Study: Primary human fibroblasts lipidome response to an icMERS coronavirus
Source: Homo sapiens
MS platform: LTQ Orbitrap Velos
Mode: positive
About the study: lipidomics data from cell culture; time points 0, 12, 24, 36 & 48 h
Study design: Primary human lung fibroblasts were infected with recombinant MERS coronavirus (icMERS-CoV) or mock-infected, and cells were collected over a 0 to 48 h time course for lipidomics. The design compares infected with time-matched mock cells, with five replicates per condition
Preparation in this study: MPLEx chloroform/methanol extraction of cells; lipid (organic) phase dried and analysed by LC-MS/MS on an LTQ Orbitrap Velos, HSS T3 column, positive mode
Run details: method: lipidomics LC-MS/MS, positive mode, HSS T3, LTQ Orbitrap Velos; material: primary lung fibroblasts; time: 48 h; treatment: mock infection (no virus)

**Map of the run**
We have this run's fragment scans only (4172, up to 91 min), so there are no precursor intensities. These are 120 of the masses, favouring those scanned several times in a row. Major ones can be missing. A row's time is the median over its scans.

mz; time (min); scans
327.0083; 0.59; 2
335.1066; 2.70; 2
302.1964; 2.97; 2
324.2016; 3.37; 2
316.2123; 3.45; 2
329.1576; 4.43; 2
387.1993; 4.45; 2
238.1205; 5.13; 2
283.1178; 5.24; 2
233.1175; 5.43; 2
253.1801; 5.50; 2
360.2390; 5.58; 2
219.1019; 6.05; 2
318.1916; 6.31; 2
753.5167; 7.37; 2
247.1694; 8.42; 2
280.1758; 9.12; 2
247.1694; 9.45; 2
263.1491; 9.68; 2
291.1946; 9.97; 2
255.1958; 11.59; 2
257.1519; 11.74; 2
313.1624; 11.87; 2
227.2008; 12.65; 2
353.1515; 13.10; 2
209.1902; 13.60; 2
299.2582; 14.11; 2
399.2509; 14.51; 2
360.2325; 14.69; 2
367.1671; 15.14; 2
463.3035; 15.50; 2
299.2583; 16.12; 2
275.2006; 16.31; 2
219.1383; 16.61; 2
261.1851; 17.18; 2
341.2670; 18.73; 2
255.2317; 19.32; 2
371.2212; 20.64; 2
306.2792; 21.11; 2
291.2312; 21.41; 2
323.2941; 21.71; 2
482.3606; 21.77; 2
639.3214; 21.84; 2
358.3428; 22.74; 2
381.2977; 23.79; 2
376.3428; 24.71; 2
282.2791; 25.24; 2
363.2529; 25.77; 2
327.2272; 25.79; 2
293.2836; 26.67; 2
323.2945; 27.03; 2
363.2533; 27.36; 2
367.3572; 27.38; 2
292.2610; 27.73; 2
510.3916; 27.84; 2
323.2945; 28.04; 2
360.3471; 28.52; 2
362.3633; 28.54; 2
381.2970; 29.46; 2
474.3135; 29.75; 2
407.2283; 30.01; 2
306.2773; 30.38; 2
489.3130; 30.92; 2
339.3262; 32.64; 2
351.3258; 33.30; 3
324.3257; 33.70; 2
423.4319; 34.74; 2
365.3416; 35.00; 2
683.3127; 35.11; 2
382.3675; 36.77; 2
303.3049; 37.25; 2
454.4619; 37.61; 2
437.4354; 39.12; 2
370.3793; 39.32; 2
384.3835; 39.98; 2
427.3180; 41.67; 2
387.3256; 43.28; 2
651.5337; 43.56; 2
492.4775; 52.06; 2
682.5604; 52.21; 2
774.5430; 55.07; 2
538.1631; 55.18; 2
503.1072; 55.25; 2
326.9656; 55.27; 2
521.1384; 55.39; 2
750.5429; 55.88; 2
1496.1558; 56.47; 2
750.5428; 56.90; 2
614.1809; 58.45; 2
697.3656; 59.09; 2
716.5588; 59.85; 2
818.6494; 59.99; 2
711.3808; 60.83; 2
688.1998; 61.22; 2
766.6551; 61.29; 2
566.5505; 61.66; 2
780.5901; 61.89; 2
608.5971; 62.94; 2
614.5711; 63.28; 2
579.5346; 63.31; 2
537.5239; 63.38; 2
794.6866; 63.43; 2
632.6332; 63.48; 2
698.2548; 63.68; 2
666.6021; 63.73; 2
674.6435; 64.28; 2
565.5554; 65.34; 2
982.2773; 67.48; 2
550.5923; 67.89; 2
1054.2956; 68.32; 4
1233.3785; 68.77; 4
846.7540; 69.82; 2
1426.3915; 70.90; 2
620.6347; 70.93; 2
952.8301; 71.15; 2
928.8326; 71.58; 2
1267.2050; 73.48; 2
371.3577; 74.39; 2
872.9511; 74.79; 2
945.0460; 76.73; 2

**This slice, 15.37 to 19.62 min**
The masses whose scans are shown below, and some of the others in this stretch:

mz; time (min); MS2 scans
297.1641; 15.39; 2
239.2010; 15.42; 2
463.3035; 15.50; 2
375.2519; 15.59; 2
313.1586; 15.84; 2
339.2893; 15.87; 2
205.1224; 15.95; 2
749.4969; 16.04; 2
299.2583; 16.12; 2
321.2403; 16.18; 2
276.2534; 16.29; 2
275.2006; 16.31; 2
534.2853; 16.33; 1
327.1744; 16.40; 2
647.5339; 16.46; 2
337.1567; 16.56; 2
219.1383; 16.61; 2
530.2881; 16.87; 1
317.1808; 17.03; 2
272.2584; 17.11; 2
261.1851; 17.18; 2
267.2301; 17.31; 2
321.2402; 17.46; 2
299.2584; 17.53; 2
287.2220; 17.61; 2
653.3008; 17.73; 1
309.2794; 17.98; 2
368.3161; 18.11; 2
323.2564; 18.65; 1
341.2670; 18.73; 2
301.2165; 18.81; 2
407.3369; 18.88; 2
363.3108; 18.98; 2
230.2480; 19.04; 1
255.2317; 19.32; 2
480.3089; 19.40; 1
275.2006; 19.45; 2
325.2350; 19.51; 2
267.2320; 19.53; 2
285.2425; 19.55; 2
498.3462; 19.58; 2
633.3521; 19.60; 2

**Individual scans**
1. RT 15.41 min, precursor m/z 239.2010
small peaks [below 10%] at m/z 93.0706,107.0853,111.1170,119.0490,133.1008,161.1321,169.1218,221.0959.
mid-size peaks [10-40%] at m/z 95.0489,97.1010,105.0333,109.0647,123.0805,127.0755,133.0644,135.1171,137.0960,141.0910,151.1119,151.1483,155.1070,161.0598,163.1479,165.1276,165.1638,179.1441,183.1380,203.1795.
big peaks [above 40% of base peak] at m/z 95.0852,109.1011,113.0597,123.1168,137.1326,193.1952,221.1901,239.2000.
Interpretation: C15H27O2+; most likely C15H26O2 as [M+H]+. No structure assigned. (p = 0.94).
Peak formulas, by exact mass: 93.0706 = C7H9+ | 95.0489 = C6H7O+ | 95.0852 = C7H11+ | 97.1010 = C7H13+ | 107.0853 = C8H11+ | 109.0647 = C7H9O+ | 109.1011 = C8H13+ | 111.1170 = C8H15+ | 113.0597 = C6H9O2+ | 123.0805 = C8H11O+ | 123.1168 = C9H15+ | 127.0755 = C7H11O2+ | 135.1171 = C10H15+ | 137.0960 = C9H13O+ | 137.1326 = C10H17+ | 141.0910 = C8H13O2+ (loss of C7H14) | 151.1119 = C10H15O+ (loss of C5H12O) | 151.1483 = C11H19+ (loss of C4H8O2) | 155.1070 = C9H15O2+ (loss of C6H12) | 161.1321 = C12H17+ | 163.1479 = C12H19+ (loss of C3H8O2) | 165.1276 = C11H17O+ (loss of C4H10O) | 165.1638 = C12H21+ (loss of C3H6O2) | 169.1218 = C10H17O2+ (loss of C5H10) | 183.1380 = C11H19O2+ (loss of C4H8) | 193.1952 = C14H25+ (loss of CH2O2) | 203.1795 = C15H23+ (loss of 2 H2O) | 221.1901 = C15H25O+ (loss of H2O) | 239.2000 = C15H27O2+ precursor

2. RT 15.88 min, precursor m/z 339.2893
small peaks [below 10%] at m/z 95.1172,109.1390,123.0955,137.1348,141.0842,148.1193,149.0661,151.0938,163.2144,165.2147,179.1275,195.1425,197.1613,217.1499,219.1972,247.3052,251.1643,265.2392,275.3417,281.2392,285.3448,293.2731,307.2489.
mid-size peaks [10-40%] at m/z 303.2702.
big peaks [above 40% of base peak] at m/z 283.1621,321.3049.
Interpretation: The ion is C21H39O3+. A better scan would help confirm this. Much of the strong signal is not assigned to this ion.

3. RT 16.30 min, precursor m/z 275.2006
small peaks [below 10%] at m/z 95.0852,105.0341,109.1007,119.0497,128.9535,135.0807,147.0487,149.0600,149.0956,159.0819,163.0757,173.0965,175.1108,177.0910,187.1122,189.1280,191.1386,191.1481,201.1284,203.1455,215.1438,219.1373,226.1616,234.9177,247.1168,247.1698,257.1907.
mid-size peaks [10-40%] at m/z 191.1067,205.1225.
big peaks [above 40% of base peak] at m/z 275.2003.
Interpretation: The ion is C18H27O2+. (p = 0.99).
Peak formulas, by exact mass: 135.0807 = C9H11O+ | 149.0600 = C9H9O2+ | 163.0757 = C10H11O2+ | 173.0965 = C12H13O+ | 177.0910 = C11H13O2+ (loss of C7H14) | 187.1122 = C13H15O+ (loss of C5H12O) | 191.1067 = C12H15O2+ (loss of C6H12) | 201.1284 = C14H17O+ (loss of C4H10O) | 205.1225 = C13H17O2+ (loss of C5H10) | 257.1907 = C18H25O+ (loss of H2O) | 275.2003 = C18H27O2+ precursor

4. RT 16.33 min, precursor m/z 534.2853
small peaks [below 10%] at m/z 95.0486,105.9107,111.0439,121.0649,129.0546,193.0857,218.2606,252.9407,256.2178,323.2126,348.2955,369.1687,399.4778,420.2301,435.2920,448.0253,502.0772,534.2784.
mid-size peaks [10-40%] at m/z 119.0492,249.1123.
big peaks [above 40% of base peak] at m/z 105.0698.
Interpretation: Formula candidates: C32H40NO6+, score 0.65. If C32H40NO6+: assigned product ions: 249.1123 C14H17O4+, 119.0492 C8H7O+, 111.0439 C6H7O2+, 105.0698 C8H9+.

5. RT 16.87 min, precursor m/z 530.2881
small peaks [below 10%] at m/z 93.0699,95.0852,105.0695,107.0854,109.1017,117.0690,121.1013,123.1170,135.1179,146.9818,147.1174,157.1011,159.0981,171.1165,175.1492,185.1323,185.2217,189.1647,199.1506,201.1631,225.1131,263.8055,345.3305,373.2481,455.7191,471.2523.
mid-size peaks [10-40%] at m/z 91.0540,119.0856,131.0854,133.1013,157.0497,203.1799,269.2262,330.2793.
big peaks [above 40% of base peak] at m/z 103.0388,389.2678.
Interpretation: C26H45NO8P+; most likely C26H44NO8P as [M+H]+. No structure assigned. (p = 0.97). Class: Glycerophospholipids.
Possible structures for C26H44NO8P [M+H]+ (probability): CCCCCC=CCC=CCC=CCC=CCCCC(=O)OCC(COP(=O)(O)OCCN)OC=O (in silico), p=7% | CCCCCC=CCC=CCC=CCC=CCCCC(=O)OC(COC=O)COP(=O)(O)OCCN (in silico), p=6% | not listed, p=87%
Peak formulas, by exact mass: 91.0540 = C7H7+ | 93.0699 = C7H9+ | 95.0852 = C7H11+ | 103.0388 = C4H7O3+ | 105.0695 = C8H9+ | 107.0854 = C8H11+ | 109.1017 = C8H13+ | 117.0690 = C9H9+ | 119.0856 = C9H11+ | 121.1013 = C9H13+ | 131.0854 = C10H11+ | 133.1013 = C10H13+ | 147.1174 = C11H15+ | 157.0497 = C7H9O4+ | 157.1011 = C12H13+ | 171.1165 = C13H15+ | 201.1631 = C15H21+ | 203.1799 = C15H23+ | 225.1131 = C12H17O4+ | 269.2262 = C20H29+ | 330.2793 = C22H36NO+ | 389.2678 = C24H37O4+ | 471.2523 = C24H40O7P+ (loss of C2H5NO)

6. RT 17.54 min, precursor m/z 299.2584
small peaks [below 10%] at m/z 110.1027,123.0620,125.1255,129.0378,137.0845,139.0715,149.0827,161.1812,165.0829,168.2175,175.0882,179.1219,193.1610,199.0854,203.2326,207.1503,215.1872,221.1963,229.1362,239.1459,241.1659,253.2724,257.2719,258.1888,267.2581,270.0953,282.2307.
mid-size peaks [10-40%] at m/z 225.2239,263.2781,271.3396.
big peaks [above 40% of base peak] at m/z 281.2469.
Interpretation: The ion is C18H35O3+. (p = 0.98).
Possible structures for C18H34O3 [M+H]+ (probability): 12-Oxooctadecanoic acid, CCCCCCC(=O)CCCCCCCCCCC(=O)O, p=7% | 10-Oxooctadecanoic acid, CCCCCCCCC(=O)CCCCCCCCC(=O)O, p=7% | 4-Oxooctadecanoic acid, CCCCCCCCCCCCCCC(=O)CCC(=O)O, p=6% | not listed, p=80%
Peak formulas, by exact mass: 281.2469 = C18H33O2+ (loss of H2O)

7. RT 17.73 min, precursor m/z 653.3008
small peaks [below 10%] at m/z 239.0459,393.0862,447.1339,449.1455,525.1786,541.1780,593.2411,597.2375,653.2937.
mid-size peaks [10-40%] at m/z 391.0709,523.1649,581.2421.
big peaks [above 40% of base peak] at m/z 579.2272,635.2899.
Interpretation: Level 4: C29H48O16 | [M+H]+.
Peak formulas, by exact mass: 391.0709 = C11H19O15+ | 447.1339 = C15H27O15+ | 523.1649 = C21H31O15+ | 579.2272 = C25H39O15+ (loss of C4H10O) | 581.2421 = C25H41O15+ (loss of C4H8O) | 597.2375 = C25H41O16+ (loss of C4H8) | 635.2899 = C29H47O15+ (loss of H2O) | 653.2937 = C29H49O16+ precursor

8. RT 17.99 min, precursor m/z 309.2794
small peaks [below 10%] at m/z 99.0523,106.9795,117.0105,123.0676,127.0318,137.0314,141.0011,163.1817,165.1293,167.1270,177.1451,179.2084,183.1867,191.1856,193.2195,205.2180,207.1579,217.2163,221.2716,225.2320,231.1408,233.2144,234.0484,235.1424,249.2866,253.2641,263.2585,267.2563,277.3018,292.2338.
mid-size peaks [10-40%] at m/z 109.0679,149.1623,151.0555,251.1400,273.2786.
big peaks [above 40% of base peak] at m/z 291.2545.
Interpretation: The ion is C20H37O2+. A better scan would help confirm this. Much of the strong signal is not assigned to this ion.

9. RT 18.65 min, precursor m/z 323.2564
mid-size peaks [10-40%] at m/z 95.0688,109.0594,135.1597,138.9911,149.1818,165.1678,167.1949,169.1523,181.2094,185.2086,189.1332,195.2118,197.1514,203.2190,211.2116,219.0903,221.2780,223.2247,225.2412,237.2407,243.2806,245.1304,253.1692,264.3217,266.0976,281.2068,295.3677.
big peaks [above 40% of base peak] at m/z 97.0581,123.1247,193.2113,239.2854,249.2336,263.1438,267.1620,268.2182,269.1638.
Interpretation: Not annotated.

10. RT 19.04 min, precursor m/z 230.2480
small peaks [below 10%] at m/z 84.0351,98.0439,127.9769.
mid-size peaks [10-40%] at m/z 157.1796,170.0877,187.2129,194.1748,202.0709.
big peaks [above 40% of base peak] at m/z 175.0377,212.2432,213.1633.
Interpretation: Ion formula probably C14H32NO+. Much of the strong signal is not assigned to this ion.

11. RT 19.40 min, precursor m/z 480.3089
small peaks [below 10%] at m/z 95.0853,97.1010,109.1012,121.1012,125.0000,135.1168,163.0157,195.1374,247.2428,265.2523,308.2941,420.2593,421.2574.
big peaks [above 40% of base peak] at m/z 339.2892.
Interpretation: Lipid: LPE 18:1 (C23H46NO7P, [M+H]+).
Peak formulas, by exact mass: 339.2892 = C21H39O3+

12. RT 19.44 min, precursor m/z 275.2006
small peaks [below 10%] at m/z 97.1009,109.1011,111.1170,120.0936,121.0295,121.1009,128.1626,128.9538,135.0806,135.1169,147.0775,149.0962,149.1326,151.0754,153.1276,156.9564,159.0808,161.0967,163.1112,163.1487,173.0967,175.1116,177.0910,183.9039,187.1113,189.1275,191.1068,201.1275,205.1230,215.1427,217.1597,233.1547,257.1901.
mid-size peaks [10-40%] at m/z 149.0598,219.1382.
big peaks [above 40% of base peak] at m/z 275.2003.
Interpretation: The ion is C18H27O2+. (p = 0.99).
Peak formulas, by exact mass: 111.1170 = C8H15+ | 121.1009 = C9H13+ | 135.0806 = C9H11O+ | 135.1169 = C10H15+ | 149.0598 = C9H9O2+ | 149.0962 = C10H13O+ | 149.1326 = C11H17+ | 151.0754 = C9H11O2+ | 153.1276 = C10H17O+ | 161.0967 = C11H13O+ | 163.1112 = C11H15O+ | 163.1487 = C12H19+ | 173.0967 = C12H13O+ | 175.1116 = C12H15O+ | 177.0910 = C11H13O2+ (loss of C7H14) | 187.1113 = C13H15O+ (loss of C5H12O) | 189.1275 = C13H17O+ (loss of C5H10O) | 191.1068 = C12H15O2+ (loss of C6H12) | 201.1275 = C14H17O+ (loss of C4H10O) | 205.1230 = C13H17O2+ (loss of C5H10) | 215.1427 = C15H19O+ (loss of C3H8O) | 217.1597 = C15H21O+ (loss of C3H6O) | 219.1382 = C14H19O2+ (loss of C4H8) | 257.1901 = C18H25O+ (loss of H2O) | 275.2003 = C18H27O2+ precursor

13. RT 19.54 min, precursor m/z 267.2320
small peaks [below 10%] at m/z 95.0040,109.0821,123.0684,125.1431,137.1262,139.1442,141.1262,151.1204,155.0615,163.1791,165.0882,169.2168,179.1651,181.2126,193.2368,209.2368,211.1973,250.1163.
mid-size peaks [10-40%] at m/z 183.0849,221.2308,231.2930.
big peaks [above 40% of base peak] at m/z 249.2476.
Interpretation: The ion is C17H31O2+. A better scan would help confirm this. Much of the strong signal is not assigned to this ion.

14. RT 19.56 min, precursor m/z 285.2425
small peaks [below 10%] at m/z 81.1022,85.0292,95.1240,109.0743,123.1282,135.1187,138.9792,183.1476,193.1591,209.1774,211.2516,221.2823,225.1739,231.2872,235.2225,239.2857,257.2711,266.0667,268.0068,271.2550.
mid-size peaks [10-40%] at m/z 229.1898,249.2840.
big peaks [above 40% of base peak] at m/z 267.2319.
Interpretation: Ion formula probably C17H33O3+. (p = 0.87).
Possible structures for C17H32O3 [M+H]+ (probability): 9-Keto heptadecylic acid, CCCCCCCCC(=O)CCCCCCCC(=O)O, p=10% | not listed, p=90%
Peak formulas, by exact mass: 267.2319 = C17H31O2+ (loss of H2O)

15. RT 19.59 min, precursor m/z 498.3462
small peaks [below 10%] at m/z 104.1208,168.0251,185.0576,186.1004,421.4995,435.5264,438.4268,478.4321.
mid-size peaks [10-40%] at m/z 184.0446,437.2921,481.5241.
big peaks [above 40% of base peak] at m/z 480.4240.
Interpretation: Ion formula probably C24H51NO7P+. The selected precursor is its M+2 isotope peak.

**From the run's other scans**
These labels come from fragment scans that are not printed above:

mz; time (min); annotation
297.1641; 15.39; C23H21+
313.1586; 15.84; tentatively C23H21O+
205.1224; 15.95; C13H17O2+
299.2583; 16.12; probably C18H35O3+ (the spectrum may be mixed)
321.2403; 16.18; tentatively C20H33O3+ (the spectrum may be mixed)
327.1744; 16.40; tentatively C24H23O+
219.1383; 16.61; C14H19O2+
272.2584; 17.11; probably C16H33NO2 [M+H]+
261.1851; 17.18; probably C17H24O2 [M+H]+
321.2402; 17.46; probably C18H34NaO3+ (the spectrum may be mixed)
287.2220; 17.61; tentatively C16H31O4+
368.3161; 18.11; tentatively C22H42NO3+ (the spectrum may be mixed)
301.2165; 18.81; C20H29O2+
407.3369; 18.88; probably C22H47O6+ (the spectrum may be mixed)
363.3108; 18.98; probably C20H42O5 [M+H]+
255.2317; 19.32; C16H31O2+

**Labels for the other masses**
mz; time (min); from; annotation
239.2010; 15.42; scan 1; probably C15H26O2 [M+H]+
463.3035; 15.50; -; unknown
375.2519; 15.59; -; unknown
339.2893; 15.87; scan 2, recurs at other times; probably C21H39O3+ (the spectrum may be mixed) (perhaps background, or a peak's tail)
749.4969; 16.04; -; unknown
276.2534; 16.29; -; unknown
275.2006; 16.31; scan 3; C18H27O2+
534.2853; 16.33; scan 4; unknown
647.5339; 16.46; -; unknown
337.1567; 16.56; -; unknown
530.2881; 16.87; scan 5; probably C26H44NO8P [M+H]+
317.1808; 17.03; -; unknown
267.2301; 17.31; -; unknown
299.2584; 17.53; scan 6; C18H35O3+
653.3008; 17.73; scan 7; probably C29H48O16 [M+H]+
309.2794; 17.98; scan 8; probably C20H37O2+ (the spectrum may be mixed)
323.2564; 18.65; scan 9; unknown
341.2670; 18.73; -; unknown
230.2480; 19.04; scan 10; tentatively C14H32NO+ (the spectrum may be mixed)
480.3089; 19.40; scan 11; LPE 18:1, C23H46NO7P [M+H]+
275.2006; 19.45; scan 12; C18H27O2+
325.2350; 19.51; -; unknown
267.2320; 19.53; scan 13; probably C17H31O2+ (the spectrum may be mixed)
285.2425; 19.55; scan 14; tentatively C17H33O3+
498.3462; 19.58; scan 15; perhaps an isotope peak of C24H51NO7P+
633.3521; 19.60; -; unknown